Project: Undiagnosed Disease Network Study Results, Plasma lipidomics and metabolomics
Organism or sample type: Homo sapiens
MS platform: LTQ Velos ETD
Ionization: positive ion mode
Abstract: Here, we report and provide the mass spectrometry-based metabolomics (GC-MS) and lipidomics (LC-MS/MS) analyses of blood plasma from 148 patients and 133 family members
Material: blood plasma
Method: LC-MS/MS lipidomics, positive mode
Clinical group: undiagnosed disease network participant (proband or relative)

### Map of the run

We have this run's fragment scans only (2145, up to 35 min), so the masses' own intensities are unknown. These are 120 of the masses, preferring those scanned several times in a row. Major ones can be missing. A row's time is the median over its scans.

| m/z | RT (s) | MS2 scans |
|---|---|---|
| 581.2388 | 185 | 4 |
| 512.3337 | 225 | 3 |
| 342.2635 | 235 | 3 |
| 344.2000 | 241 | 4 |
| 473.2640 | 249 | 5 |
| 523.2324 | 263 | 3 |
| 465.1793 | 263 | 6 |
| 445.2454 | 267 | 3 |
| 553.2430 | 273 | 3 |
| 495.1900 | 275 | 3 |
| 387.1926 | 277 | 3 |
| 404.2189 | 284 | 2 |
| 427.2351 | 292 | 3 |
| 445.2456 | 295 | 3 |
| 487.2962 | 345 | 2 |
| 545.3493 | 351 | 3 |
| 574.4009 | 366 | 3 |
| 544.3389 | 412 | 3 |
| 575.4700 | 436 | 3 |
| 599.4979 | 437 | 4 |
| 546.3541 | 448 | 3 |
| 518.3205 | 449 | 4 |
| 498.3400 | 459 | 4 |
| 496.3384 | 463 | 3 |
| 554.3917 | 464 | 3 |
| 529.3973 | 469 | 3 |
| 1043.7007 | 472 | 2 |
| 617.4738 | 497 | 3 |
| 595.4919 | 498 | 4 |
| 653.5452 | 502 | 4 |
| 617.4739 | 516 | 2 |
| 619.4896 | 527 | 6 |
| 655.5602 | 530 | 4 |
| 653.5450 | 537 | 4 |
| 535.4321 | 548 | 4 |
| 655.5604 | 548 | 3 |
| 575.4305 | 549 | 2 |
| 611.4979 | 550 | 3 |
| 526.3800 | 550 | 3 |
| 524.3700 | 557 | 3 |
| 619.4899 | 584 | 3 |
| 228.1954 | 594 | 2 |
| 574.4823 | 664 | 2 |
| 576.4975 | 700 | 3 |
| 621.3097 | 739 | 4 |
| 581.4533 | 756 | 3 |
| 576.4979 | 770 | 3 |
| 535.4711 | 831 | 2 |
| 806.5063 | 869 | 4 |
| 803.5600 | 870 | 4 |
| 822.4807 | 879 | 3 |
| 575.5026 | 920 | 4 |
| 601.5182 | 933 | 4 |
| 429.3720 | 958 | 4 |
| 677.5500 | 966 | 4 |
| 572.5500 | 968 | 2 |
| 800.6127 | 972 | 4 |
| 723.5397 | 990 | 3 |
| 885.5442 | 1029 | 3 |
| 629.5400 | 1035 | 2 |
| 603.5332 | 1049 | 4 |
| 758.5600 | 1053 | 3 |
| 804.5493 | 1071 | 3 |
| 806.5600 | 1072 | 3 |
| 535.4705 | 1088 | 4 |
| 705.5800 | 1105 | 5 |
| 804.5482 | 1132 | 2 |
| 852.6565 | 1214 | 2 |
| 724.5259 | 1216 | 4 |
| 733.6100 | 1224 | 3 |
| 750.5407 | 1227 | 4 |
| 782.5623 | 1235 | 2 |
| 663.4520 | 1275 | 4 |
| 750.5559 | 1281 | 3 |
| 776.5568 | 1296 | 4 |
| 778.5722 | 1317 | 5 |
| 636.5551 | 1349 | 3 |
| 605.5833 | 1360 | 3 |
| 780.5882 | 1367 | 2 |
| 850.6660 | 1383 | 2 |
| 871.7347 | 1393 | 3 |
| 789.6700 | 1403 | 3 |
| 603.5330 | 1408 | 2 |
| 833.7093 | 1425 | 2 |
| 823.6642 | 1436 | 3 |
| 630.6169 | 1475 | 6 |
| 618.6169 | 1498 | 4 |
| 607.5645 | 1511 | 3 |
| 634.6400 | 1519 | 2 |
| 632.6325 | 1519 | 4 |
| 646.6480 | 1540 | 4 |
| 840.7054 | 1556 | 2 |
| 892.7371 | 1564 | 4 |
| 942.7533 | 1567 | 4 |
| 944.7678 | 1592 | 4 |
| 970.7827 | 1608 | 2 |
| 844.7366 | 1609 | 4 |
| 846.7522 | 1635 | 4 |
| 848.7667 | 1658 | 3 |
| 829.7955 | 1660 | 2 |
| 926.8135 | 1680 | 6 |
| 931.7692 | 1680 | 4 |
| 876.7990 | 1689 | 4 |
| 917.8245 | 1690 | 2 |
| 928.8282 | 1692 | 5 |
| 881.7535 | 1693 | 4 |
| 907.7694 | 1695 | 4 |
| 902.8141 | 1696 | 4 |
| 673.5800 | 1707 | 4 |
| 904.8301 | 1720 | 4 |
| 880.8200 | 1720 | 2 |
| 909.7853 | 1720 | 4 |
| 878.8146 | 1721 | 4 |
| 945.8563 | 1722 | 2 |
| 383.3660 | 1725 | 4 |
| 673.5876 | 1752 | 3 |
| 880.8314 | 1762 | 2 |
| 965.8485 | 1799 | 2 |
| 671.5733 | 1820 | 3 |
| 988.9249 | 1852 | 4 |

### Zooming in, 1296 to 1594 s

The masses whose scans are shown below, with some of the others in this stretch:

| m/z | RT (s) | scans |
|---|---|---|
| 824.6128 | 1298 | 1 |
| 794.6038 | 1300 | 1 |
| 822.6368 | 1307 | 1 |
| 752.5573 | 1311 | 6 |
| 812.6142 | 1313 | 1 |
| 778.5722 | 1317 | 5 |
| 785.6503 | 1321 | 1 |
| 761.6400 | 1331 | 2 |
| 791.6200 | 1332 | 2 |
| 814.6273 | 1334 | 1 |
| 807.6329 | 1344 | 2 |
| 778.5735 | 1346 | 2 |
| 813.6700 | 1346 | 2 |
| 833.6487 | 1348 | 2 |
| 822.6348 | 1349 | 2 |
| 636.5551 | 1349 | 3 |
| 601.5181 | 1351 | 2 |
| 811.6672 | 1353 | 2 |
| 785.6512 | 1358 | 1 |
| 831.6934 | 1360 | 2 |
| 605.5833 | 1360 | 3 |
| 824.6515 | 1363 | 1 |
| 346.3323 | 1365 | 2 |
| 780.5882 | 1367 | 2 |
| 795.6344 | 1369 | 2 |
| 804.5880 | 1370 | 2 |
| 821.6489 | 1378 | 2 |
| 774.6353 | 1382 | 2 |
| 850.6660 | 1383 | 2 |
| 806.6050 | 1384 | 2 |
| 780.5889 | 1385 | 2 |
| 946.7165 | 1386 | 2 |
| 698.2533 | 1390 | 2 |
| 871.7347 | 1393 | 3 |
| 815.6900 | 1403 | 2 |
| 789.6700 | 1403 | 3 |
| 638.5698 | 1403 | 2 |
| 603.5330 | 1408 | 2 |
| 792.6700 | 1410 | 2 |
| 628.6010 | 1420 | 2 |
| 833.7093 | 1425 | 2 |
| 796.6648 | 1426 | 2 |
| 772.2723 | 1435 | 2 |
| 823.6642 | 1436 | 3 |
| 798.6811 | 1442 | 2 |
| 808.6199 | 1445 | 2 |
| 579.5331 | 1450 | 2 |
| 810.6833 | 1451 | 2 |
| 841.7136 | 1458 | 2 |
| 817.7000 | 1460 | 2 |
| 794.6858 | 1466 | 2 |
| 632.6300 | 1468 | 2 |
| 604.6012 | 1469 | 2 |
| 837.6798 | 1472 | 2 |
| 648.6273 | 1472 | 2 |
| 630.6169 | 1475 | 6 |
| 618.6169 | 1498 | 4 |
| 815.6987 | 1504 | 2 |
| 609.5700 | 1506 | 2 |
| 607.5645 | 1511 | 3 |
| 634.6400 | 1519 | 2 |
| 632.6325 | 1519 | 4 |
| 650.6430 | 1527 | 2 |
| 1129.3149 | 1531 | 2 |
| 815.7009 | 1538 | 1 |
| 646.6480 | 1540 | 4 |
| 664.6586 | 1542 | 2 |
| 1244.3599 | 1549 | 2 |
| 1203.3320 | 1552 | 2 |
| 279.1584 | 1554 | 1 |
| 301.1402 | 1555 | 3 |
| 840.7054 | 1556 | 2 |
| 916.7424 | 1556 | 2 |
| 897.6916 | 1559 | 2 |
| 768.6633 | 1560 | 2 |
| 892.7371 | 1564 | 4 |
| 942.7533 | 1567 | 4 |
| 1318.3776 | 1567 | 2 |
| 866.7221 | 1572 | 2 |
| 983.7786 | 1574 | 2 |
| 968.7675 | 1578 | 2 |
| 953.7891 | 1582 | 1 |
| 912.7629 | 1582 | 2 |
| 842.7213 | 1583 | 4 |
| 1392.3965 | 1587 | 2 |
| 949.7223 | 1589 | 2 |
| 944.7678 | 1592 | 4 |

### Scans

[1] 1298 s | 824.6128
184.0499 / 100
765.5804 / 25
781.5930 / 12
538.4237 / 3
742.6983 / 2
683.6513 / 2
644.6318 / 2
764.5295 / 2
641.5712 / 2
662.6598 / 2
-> Tentative composition C47H87NO8P+. A better scan would help confirm this. (p = 0.78).
Peaks:
  m/z 765.5804 C45H82O7P+ loss of C2H5NO

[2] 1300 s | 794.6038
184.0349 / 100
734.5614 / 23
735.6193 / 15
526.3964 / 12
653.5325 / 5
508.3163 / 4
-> Tentative composition C46H85NO7P+.

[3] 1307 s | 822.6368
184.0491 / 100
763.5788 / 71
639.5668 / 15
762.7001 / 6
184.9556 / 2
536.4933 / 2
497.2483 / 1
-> Tentative composition C48H89NO7P+. A better scan would help confirm this. (p = 0.72)

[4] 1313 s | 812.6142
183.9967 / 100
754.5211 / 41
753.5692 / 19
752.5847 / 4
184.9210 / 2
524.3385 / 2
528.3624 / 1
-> Tentative composition C46H87NO8P+. A better scan would help confirm this. Much of the strong signal is not assigned to this ion.

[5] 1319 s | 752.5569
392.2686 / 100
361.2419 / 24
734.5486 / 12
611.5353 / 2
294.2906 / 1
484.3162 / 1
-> Tentative composition C43H79NO7P+. (p = 0.65).
Peaks:
  m/z 734.5486 C43H77NO6P+ loss of H2O

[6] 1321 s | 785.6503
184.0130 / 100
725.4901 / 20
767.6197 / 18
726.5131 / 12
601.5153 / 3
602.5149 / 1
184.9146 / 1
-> Probably SM 40:2;O2, C45H89N2O6P, as [M+H]+. (p = 0.72).
Peaks:
  m/z 767.6197 C45H86NO6P+•

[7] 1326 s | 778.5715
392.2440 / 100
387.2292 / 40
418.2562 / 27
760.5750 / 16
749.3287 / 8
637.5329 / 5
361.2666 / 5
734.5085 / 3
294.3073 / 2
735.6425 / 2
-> The ion is C45H81NO7P+. A better scan would help confirm this.

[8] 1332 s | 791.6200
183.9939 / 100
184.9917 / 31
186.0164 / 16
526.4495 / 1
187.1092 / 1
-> Tentative composition C47H84NO8+. What was isolated is the M+1 isotope of that ion.

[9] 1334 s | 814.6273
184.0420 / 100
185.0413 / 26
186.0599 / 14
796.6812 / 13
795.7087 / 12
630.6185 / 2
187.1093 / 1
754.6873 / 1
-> Tentative composition C46H89NO8P+. A better scan would help confirm this.

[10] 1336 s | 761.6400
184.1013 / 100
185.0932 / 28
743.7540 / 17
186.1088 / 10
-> Tentative composition C43H88N2O6P+. What was isolated is the M+2 isotope of that ion. (p = 0.50)

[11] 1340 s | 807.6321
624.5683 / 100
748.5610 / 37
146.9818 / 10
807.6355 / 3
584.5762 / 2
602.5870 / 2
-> Tentatively the lipid SM 40:2;O2 (C45H89N2O6P, [M+Na]+). (p = 0.51).
Peaks:
  m/z 146.9818 C2H5NaO4P+
  m/z 748.5610 C42H80NNaO6P+ loss of C3H9N
  m/z 807.6355 precursor

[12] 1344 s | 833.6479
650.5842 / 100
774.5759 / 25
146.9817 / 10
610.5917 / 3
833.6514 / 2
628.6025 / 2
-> C47H91N2NaO6P+; most likely C47H91N2O6P as [M+Na]+. No structure assigned. (p = 0.82). Likely class: Sphingolipids.
Peaks:
  m/z 146.9817 C2H5NaO4P+
  m/z 774.5759 C44H82NNaO6P+ loss of C3H9N
  m/z 833.6514 precursor

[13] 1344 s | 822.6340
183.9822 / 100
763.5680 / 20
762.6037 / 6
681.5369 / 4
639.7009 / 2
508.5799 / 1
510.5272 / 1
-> Tentative composition C48H89NO7P+. A better scan would help confirm this. Much of the strong signal is not assigned to this ion.

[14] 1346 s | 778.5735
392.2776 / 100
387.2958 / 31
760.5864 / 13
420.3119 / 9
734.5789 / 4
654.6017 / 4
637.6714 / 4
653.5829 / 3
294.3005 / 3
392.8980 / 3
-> Tentative composition C45H81NO7P+. (p = 0.70).
Peaks:
  m/z 392.2776 C23H38NO4+
  m/z 420.3119 C25H42NO4+

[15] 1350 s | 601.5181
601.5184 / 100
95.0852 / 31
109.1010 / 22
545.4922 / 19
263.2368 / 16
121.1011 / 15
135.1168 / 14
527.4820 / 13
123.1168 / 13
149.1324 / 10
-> Tentative composition C39H69O4+. (p = 0.85).
Peaks:
  m/z 95.0852 C7H11+
  m/z 109.1010 C8H13+
  m/z 121.1011 C9H13+
  m/z 123.1168 C9H15+
  m/z 135.1168 C10H15+
  m/z 149.1324 C11H17+
  m/z 263.2368 C18H31O+
  m/z 527.4820 C36H63O2+ loss of C3H6O2
  m/z 545.4922 C36H65O3+ loss of C3H4O
  m/z 601.5184 precursor

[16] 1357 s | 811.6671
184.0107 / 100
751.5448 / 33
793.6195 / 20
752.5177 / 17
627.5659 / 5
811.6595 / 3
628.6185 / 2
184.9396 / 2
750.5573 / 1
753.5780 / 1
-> Tentative composition C47H92N2O6P+. A better scan would help confirm this.

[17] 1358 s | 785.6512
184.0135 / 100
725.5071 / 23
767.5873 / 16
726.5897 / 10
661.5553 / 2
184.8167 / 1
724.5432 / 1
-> Tentatively the lipid SM 40:2;O2 (C45H89N2O6P, [M+H]+). (p = 0.66)

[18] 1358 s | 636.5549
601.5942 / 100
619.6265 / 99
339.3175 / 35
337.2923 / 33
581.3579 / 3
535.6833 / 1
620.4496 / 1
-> Likely inorganic or metal-containing ion. (p = 0.80)

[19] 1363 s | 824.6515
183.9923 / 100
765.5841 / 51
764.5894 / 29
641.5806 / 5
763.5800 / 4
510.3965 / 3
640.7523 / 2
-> Tentative composition C48H91NO7P+. A better scan would help confirm this. (p = 0.79).
Peaks:
  m/z 183.9923 C7H5O4P+•

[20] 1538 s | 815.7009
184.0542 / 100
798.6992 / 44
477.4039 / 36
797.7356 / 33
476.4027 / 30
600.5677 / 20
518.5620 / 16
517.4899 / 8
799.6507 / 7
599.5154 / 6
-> Tentative composition C47H96N2O6P+. A better scan would help confirm this.

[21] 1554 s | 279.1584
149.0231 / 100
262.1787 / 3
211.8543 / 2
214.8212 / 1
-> C16H23O4+; most likely C16H22O4 as [M+H]+. No structure assigned. (p = 0.77). Likely class: Benzene and substituted derivatives.
Peaks:
  m/z 149.0231 C8H5O3+ loss of C8H18O
Possible structures for C16H22O4 [M+H]+ (probability):
  Dibutyl phthalate, CCCCOC(=O)c1ccccc1C(=O)OCCCC (27%)
  Diisobutyl phthalate, CC(C)COC(=O)c1ccccc1C(=O)OCC(C)C (7%)
  Octyl hydrogen phthalate, CCCCCCCCOC(=O)c1ccccc1C(=O)O (6%)
  not listed (60%)

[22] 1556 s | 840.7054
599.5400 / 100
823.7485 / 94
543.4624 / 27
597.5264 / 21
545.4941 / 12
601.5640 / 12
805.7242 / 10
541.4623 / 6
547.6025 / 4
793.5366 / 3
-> Tentative composition C53H94NO6+.
Peaks:
  m/z 541.4623 C36H61O3+
  m/z 543.4624 C32H63O6+
  m/z 545.4941 C36H65O3+
  m/z 599.5400 C40H71O3+

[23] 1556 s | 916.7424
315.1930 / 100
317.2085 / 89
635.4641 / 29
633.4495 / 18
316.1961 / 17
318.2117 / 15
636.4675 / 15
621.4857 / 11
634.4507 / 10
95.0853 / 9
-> Low-mass fragments fit 95.0853 C7H11+.

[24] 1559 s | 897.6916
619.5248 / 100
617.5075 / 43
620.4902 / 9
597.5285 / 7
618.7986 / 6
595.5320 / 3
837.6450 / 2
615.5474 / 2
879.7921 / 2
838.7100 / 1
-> C57H94NaO6+; most likely C57H94O6 as [M+Na]+. No structure assigned. (p = 0.89). Likely class: Glycerolipids. A better scan would help confirm this.
Peaks:
  m/z 619.5248 C37H72NaO5+

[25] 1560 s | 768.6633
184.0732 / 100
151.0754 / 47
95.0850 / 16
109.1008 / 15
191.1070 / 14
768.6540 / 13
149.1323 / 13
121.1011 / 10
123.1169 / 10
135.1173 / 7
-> Low-mass fragments fit 151.0754 C9H11O2+, 149.1323 C11H17+, 135.1173 C10H15+, 123.1169 C9H15+, 121.1011 C9H13+, 109.1008 C8H13+, 95.0850 C7H11+.

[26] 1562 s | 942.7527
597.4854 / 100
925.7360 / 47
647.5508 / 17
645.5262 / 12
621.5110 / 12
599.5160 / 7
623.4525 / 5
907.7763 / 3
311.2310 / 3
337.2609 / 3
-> Tentative composition C61H100NO6+.
Peaks:
  m/z 597.4854 C39H65O4+
  m/z 599.5160 C43H67O+
  m/z 621.5110 C41H67NO3+•

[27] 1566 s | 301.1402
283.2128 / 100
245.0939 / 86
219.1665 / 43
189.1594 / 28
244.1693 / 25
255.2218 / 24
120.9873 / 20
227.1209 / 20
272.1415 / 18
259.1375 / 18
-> Tentative composition C16H22NaO4+. A better scan would help confirm this. Much of the strong signal is not assigned to this ion.

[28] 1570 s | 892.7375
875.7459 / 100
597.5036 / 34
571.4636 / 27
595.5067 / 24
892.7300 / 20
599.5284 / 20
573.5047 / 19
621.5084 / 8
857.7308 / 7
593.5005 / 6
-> Elutes with scan 24, and the two masses fit one molecule, C57H94O6, as [M+Na]+ there and [M+NH4]+ here. That would make the ion C57H98NO6+.

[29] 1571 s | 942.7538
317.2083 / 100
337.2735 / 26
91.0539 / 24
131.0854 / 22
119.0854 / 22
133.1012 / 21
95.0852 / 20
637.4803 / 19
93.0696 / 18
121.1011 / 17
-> The ion is C61H100NO6+. (p = 1.00). Likely class: Glycerolipids.
Peaks:
  m/z 91.0539 C7H7+
  m/z 93.0696 C7H9+
  m/z 95.0852 C7H11+
  m/z 119.0854 C9H11+
  m/z 121.1011 C9H13+
  m/z 131.0854 C10H11+
  m/z 133.1012 C10H13+
  m/z 337.2735 C21H37O3+
  m/z 637.4803 C41H65O5+

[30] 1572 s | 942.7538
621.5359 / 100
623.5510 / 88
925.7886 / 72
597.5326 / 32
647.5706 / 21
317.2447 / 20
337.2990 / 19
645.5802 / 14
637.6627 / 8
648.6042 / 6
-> Tentative composition C61H100NO6+. A better scan would help confirm this.

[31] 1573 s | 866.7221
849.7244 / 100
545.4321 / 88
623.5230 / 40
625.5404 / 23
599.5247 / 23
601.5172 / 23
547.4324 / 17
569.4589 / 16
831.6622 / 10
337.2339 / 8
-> Tentative composition C55H96NO6+.

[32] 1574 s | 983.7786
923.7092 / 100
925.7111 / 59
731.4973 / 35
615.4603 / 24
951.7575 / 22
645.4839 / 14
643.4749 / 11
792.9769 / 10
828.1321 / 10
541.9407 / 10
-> Tentative composition C63H103N2O6+. This ion alone may not settle the call. (p = 0.75).
Peaks:
  m/z 615.4603 C38H63O6+
  m/z 645.4839 C38H65N2O6+
  m/z 731.4973 C45H67N2O6+
  m/z 923.7092 C61H95O6+ loss of C2H8N2
  m/z 925.7111 C60H95NO6+•
  m/z 951.7575 C62H99N2O5+ loss of CH4O

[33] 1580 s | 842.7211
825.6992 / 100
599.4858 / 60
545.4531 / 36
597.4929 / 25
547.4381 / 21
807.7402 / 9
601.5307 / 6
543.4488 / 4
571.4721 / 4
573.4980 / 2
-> C53H96NO6+; most likely C53H92O6 as [M+NH4]+. No structure assigned.

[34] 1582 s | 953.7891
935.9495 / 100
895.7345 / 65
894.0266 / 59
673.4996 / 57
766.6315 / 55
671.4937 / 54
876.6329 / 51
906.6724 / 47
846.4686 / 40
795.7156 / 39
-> Tentative composition C59H105N2O7+. This ion alone may not settle the call.

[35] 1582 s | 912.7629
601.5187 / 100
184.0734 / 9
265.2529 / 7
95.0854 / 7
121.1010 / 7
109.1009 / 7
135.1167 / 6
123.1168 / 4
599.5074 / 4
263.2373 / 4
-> Tentative composition C57H102NO7+.
Peaks:
  m/z 95.0854 C7H11+
  m/z 109.1009 C8H13+
  m/z 121.1010 C9H13+
  m/z 135.1167 C10H15+
  m/z 265.2529 C18H33O+
  m/z 601.5187 C39H69O4+

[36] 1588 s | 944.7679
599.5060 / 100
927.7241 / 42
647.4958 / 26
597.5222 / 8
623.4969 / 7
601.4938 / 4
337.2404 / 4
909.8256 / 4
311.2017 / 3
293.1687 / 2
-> Tentative composition C61H102NO6+. A better scan would help confirm this. (p = 0.85).
Peaks:
  m/z 597.5222 C40H69O3+
  m/z 599.5060 C42H65NO+•

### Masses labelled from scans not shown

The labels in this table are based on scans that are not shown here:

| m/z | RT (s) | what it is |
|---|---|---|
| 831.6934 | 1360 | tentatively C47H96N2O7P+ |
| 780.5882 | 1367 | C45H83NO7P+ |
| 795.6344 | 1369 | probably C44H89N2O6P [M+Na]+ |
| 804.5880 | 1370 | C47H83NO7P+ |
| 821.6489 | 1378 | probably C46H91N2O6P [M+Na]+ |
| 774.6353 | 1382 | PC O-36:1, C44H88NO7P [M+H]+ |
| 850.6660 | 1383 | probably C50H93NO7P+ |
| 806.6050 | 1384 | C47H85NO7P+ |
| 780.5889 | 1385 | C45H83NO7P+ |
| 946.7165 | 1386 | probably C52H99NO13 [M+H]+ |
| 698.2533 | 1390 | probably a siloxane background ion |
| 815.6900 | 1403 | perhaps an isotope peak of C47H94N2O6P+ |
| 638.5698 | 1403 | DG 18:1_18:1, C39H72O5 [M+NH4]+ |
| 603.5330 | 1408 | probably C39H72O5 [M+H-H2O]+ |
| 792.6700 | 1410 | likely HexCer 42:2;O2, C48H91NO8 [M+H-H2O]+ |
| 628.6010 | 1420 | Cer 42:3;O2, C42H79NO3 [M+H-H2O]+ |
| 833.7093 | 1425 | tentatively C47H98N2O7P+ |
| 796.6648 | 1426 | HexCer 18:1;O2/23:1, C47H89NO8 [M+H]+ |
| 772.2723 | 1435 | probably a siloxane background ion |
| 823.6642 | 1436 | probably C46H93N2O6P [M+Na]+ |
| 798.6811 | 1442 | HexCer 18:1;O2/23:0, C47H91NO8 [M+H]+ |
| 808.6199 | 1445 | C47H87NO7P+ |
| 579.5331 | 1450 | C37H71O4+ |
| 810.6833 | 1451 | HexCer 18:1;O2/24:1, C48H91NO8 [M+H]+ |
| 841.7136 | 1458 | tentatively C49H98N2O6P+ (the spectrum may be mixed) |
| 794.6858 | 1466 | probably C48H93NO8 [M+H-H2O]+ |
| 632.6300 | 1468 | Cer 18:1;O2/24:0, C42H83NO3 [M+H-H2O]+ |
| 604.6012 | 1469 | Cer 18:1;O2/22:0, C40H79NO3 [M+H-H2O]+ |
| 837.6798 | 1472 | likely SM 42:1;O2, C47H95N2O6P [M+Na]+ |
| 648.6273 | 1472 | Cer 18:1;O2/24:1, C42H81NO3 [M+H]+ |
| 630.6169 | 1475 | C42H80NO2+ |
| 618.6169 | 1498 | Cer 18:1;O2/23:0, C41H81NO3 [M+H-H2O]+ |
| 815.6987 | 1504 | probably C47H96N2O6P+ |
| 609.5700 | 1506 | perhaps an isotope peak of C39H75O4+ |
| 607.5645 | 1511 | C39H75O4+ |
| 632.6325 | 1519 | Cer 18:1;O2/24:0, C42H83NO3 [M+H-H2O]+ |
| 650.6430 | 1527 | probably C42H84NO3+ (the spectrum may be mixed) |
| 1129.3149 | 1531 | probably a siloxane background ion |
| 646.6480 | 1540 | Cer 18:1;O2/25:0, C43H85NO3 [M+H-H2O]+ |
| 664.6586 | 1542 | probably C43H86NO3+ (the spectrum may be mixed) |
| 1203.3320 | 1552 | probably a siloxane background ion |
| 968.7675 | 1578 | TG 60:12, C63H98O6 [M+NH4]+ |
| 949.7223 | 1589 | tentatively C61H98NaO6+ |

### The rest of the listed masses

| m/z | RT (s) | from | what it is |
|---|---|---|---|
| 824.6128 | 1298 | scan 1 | tentatively C47H87NO8P+ |
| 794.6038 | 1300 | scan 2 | tentatively C46H85NO7P+ |
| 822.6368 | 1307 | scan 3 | tentatively C48H89NO7P+ |
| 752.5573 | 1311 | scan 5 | tentatively C43H79NO7P+ |
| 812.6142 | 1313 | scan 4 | tentatively C46H87NO8P+ (the spectrum may be mixed) |
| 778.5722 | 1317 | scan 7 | probably C45H81NO7P+ |
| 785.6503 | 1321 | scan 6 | likely SM 40:2;O2, C45H89N2O6P [M+H]+ |
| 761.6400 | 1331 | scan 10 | perhaps an isotope peak of C43H88N2O6P+ |
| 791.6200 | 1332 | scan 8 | perhaps an isotope peak of C47H84NO8+ |
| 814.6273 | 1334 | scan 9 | tentatively C46H89NO8P+ |
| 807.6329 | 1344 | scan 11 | tentatively SM 40:2;O2, C45H89N2O6P [M+Na]+ |
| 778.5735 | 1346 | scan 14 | tentatively C45H81NO7P+ |
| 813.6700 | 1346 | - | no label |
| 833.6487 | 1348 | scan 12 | probably C47H91N2O6P [M+Na]+ |
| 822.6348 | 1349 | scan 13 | tentatively C48H89NO7P+ (the spectrum may be mixed) |
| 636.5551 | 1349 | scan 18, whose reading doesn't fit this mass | no label |
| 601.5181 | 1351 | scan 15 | tentatively C39H69O4+ |
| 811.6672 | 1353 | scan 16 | tentatively C47H92N2O6P+ |
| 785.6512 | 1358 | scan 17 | tentatively SM 40:2;O2, C45H89N2O6P [M+H]+ |
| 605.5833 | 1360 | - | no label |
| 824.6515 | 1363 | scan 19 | tentatively C48H91NO7P+ |
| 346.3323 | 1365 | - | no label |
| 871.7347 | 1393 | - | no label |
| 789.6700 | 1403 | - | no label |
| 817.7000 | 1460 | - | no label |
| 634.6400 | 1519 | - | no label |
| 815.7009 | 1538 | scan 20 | tentatively C47H96N2O6P+ |
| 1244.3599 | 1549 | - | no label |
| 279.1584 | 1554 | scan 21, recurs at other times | probably C16H22O4 [M+H]+ (perhaps background, or a peak's tail) |
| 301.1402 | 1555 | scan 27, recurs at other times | tentatively C16H22NaO4+ (the spectrum may be mixed) (perhaps background, or a peak's tail) |
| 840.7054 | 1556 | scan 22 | tentatively C53H94NO6+ |
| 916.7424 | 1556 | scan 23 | no label |
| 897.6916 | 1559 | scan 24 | probably C57H94O6 [M+Na]+ |
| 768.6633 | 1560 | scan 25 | no label |
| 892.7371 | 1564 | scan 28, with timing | probably [M+NH4]+ of the molecule that gives 897.6916 (C57H94O6) |
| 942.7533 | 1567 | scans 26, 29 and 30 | tentatively C61H100NO6+ |
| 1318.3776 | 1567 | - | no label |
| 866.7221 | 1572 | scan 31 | tentatively C55H96NO6+ |
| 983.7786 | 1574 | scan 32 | tentatively C63H103N2O6+ |
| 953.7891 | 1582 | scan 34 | tentatively C59H105N2O7+ |
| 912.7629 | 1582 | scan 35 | tentatively C57H102NO7+ |
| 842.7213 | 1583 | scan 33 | probably C53H92O6 [M+NH4]+ |
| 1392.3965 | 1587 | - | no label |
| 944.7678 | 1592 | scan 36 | tentatively C61H102NO6+ |

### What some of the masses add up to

- At 1559 s, 2 masses probably come from one molecule, C57H94O6: 897.6916 [M+Na]+ and 892.7371 [M+NH4]+.